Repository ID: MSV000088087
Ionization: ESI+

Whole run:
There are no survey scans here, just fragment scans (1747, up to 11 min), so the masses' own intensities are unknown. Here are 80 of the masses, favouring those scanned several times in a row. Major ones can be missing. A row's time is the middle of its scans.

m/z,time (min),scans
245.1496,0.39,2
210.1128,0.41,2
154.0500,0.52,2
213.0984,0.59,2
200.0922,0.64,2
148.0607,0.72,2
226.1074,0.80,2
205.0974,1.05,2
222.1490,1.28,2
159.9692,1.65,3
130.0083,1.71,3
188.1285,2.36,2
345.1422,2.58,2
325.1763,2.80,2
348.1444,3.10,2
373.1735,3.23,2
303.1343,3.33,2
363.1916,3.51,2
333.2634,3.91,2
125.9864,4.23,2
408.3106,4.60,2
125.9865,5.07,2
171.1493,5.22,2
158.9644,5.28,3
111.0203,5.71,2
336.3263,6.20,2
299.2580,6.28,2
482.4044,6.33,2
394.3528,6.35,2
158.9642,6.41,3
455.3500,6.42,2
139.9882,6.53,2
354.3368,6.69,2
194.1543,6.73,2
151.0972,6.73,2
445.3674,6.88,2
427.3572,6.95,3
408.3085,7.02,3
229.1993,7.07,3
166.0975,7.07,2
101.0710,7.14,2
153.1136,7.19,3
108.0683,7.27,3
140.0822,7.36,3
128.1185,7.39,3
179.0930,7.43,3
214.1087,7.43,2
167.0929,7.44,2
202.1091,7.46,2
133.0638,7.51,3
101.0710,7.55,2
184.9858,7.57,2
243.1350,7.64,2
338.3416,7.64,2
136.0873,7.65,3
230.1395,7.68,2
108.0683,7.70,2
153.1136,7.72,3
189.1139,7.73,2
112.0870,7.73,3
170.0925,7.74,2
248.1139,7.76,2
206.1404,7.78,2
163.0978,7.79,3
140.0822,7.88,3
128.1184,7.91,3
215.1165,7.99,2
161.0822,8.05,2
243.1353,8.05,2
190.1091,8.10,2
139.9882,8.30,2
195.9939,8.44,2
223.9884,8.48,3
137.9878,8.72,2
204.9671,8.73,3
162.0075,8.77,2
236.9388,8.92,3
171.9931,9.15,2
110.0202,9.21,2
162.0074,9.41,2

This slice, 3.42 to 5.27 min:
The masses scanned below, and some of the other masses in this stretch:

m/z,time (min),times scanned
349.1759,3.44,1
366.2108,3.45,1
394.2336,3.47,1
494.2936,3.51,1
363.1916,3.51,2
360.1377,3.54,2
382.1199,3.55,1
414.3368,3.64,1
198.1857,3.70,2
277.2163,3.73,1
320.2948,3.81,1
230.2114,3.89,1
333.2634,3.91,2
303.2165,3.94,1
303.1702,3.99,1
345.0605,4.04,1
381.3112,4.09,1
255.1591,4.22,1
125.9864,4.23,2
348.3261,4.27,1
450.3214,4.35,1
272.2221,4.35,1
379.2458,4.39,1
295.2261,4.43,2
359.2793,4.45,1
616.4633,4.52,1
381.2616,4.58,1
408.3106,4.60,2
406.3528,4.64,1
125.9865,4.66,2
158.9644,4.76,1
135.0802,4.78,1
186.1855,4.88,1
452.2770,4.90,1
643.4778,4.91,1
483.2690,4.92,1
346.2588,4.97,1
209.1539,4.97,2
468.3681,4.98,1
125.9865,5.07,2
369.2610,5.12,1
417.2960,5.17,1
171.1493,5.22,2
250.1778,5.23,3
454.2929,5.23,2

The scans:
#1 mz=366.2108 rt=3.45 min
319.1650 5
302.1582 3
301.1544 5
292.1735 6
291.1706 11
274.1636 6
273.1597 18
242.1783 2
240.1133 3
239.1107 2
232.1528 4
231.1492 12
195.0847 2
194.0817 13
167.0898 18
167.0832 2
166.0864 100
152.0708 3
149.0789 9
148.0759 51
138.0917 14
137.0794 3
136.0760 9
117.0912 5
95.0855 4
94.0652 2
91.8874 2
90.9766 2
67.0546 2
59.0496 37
Best ion formula, uncertain: C19H29N2O5+. The selected precursor is its M+1 isotope peak. Estimated probability 0.60.

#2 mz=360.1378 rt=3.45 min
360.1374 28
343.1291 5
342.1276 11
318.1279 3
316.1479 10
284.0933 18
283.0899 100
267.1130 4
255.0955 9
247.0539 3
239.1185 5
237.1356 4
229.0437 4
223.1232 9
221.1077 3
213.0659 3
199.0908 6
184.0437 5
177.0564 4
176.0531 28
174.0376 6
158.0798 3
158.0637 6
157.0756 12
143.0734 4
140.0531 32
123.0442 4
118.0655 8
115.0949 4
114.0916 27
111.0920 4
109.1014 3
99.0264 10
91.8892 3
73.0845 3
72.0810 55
Assigned ions: 283.0899 C16H15N2OS+, 140.0531 C7H10NS+, 72.0810 C4H10N+. Ion C18H22N3O3S+, likely [M+H]+ of C18H21N3O3S; structure open. Estimated probability 0.83.

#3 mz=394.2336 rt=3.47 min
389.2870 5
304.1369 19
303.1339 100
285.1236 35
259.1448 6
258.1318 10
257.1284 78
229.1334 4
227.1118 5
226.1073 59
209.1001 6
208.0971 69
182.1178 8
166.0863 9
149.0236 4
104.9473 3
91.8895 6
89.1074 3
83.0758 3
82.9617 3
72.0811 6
Best ion formula, uncertain: C20H32N3O5+. Another ion of the same compound would help confirm this. Much of the strong signal is not assigned to this ion.

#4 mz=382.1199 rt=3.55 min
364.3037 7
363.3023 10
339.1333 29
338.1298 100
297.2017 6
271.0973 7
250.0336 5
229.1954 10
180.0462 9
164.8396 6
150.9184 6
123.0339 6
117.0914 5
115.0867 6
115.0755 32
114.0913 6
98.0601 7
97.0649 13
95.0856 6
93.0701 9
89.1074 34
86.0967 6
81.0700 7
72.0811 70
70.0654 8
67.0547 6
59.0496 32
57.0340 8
Comes out with scan 2, and together they fit one molecule, C18H21N3O3S, as [M+H]+ there and [M+Na]+ here. So this ion is probably C18H21N3NaO3S+.

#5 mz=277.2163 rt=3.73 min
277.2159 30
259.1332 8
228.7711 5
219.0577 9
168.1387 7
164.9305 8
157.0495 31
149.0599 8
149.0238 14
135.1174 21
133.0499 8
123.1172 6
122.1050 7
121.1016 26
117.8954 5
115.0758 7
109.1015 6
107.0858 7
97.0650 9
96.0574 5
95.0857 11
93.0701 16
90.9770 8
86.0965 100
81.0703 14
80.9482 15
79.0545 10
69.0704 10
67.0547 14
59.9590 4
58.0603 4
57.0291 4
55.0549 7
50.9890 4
Fragments with one fitting formula: 135.1174 C10H15+, 121.1016 C9H13+, 93.0701 C7H9+, 86.0965 C5H12N+, 67.0547 C5H7+. Often a marker: 86.0965 (leucine or isoleucine immonium); isomers are possible.

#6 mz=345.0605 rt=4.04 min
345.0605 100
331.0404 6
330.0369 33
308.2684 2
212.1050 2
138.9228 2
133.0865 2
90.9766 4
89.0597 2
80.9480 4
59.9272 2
Best ion formula, uncertain: C17H13O8+. This scan alone may not settle the call. Estimated probability 0.83.
Possible structures for C17H12O8 [M+H]+ (probability): COc1cc2c(=O)oc3c(OC)c(O)cc4c(=O)oc(c1OC)c2c34: 18%; COc1c(-c2ccc(O)c(O)c2)oc2c3oc(c3O)c(OC)c2c1=O: 4%; COc1c(OC)c2oc(=O)c3cc(O)c(O)c4oc(=O)c(c1C)c2c43: 4%; other: 74%

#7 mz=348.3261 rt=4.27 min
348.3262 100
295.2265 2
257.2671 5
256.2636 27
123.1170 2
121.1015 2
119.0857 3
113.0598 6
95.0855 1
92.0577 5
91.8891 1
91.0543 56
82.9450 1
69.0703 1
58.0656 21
Fragments: 256.2636 C16H34NO+, 91.0543 C7H7+. Ion C23H42NO+, likely [M]+ of C23H42NO; structure open. Estimated probability 0.90. Likely class: Benzene and substituted derivatives.
Possible structures for C23H42NO [M]+ (probability): CCCCCCCCCCCCC(O)C[N+](C)(C)Cc1ccccc1 (in silico): 8%; CC(O)CCCCCCCCCCCC[N+](C)(C)Cc1ccccc1 (in silico): 3%; other: 89%

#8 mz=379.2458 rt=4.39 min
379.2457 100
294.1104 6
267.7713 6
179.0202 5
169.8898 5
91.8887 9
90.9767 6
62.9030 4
Best ion formula, uncertain: C20H36NaO5+. Another ion of the same compound would help confirm this.

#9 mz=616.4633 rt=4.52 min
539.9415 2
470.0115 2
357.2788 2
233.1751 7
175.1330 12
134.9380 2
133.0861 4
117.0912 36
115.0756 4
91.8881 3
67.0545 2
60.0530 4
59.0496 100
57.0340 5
Assigned ions: 233.1751 C12H25O4+, 175.1330 C9H19O3+, 117.0912 C6H13O2+, 59.0496 C3H7O+, 57.0340 C3H5O+. [M+NH4]+ of C30H62O11, probably PPG (10), CC(O)COC(C)COC(C)COC(C)COC(C)COC(C)COC(C)COC(C)COC(C)COC(C)CO. Estimated probability 0.81. Likely class: Organooxygen compounds.
Possible structures for C30H62O11 [M+NH4]+ (probability): PPG (10), CC(O)COC(C)COC(C)COC(C)COC(C)COC(C)COC(C)COC(C)COC(C)COC(C)CO: 81%; CC(O)COC(C)COC(C)COC(C)COC(C)COCC(C)OCC(C)OCC(C)OCC(C)OCC(C)O: 6%; other: 13%

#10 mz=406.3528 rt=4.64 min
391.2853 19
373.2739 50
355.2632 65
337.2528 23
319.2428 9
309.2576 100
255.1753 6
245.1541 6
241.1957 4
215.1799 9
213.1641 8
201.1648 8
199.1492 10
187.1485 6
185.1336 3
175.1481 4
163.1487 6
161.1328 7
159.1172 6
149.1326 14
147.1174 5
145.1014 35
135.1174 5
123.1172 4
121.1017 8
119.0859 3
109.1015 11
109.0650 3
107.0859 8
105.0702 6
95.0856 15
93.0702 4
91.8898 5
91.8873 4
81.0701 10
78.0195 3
Fragments with one fitting formula: 149.1326 C11H17+, 145.1014 C11H13+, 109.1015 C8H13+, 95.0856 C7H11+, 81.0701 C6H9+.

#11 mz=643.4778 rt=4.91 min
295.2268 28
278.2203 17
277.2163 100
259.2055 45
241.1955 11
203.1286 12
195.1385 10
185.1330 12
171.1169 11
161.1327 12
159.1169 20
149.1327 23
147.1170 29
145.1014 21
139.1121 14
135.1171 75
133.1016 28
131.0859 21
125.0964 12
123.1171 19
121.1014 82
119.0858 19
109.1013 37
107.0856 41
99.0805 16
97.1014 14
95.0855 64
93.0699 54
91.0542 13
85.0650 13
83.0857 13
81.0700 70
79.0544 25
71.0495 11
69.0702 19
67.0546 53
Formula candidates: C36H67O9+ 0.84. The first would be C36H66O9 as [M+H]+. Assuming C36H67O9+: fragments: 277.2163 C18H29O2+, 135.1171 C10H15+, 121.1014 C9H13+.

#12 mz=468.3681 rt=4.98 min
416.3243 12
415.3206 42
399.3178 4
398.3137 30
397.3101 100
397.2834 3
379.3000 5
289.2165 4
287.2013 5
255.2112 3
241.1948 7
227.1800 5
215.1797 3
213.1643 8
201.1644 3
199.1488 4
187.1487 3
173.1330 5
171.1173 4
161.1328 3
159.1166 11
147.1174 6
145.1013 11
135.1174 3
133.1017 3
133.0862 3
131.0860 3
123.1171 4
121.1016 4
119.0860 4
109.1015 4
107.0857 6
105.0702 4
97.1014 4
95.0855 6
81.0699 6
Fragments: 415.3206 C27H43O3+, 397.3101 C27H41O2+, 159.1166 C12H15+. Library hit: trihydroxycholestanoic acid; C27H46O5; [M+NH4]+; CC(CCCC(C)C1CCC2C3C(O)CC4CC(O)CCC4(C)C3CC(O)C12C)C(=O)O. Compound class: Steroids and steroid derivatives.

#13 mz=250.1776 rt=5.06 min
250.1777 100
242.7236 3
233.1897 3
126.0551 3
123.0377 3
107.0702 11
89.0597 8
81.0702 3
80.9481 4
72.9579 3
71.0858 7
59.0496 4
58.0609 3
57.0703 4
Ion formula C13H25NNaO2+; adduct and structure open. Another ion of the same compound would help confirm this. Estimated probability 0.97.

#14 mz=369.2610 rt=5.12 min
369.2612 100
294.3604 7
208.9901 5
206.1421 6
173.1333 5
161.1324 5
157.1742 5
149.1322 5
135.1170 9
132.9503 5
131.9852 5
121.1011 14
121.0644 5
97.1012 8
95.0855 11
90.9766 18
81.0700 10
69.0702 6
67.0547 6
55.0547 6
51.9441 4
Fragments with one fitting formula: 135.1170 C10H15+, 121.1011 C9H13+, 97.1012 C7H13+, 95.0855 C7H11+, 81.0700 C6H9+.

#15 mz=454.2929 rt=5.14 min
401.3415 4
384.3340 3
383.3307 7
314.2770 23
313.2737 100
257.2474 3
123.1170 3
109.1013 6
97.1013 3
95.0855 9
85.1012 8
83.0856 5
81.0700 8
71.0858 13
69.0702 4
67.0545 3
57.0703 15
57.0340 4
Fragment formulas: 313.2737 C19H37O3+, 95.0855 C7H11+, 71.0858 C5H11+, 57.0703 C4H9+. Level 3: LPE 16:0 | C21H44NO7P | [M+H]+.

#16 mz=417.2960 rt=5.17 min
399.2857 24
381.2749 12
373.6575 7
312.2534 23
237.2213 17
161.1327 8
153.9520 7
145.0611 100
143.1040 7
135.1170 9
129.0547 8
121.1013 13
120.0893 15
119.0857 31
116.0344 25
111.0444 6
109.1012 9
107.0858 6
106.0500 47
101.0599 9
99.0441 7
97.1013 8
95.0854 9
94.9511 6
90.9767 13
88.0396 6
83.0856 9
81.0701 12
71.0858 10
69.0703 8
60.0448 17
Peaks explained: 145.0611 C5H9N2O3+, 119.0857 C9H11+, 116.0344 C4H6NO3+, 106.0500 C3H8NO3+. Ion C21H41N2O6+, likely [M+H]+ of C21H40N2O6; structure open. Estimated probability 0.93. Likely class: Carboxylic acids and derivatives.
Possible structures for C21H40N2O6 [M+H]+ (probability): CCCCCCCCCCCCCC(O)CC(=O)NCC(=O)NC(CO)C(=O)O (in silico): 7%; CC(C)CCCCCCCCCCC(O)CC(=O)NCC(=O)NC(CO)C(=O)O (in silico): 6%; other: 87%

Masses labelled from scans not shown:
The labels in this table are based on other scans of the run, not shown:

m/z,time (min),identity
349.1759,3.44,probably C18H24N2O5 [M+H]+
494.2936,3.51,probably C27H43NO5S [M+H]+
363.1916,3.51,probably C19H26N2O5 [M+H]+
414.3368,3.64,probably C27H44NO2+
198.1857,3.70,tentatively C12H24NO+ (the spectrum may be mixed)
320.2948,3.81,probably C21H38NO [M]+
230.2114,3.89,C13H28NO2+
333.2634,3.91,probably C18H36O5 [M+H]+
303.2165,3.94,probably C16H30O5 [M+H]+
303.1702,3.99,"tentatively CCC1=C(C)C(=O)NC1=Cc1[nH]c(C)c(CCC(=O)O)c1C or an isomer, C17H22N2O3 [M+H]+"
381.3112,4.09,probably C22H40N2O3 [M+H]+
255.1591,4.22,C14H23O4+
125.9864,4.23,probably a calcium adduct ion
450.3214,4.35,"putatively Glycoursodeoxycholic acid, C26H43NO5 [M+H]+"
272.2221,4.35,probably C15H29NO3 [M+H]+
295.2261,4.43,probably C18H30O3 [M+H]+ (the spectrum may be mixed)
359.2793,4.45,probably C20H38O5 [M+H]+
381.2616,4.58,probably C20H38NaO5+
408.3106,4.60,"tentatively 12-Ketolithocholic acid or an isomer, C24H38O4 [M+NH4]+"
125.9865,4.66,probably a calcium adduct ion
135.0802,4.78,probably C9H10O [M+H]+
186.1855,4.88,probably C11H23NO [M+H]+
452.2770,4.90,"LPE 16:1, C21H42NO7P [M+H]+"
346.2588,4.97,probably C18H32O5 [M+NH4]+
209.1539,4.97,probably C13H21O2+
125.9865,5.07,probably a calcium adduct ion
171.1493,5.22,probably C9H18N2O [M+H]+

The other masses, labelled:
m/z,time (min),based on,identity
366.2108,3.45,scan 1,perhaps an isotope peak of C19H29N2O5+
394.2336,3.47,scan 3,tentatively C20H32N3O5+ (the spectrum may be mixed)
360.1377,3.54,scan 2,probably C18H21N3O3S [M+H]+
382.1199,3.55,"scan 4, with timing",probably [M+Na]+ of the molecule that gives 360.1377 (C18H21N3O3S)
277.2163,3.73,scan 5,not assigned
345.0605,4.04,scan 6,tentatively C17H13O8+
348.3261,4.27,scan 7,probably C23H42NO [M]+
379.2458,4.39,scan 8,tentatively C20H36NaO5+
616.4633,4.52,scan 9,"likely PPG (10), C30H62O11 [M+NH4]+, usually a lab contaminant"
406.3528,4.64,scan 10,not assigned
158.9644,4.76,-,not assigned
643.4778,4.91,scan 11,not assigned
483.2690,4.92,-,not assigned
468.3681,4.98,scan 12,"putatively trihydroxycholestanoic acid, C27H46O5 [M+NH4]+"
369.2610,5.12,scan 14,not assigned
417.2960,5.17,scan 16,probably C21H40N2O6 [M+H]+
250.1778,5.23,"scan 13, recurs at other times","probably C13H25NNaO2+ (perhaps background, or a peak's tail)"
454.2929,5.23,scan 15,"LPE 16:0, C21H44NO7P [M+H]+"

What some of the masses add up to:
- At 3.54 min, 2 masses probably come from one molecule, C18H21N3O3S: 360.1377 [M+H]+ and 382.1199 [M+Na]+.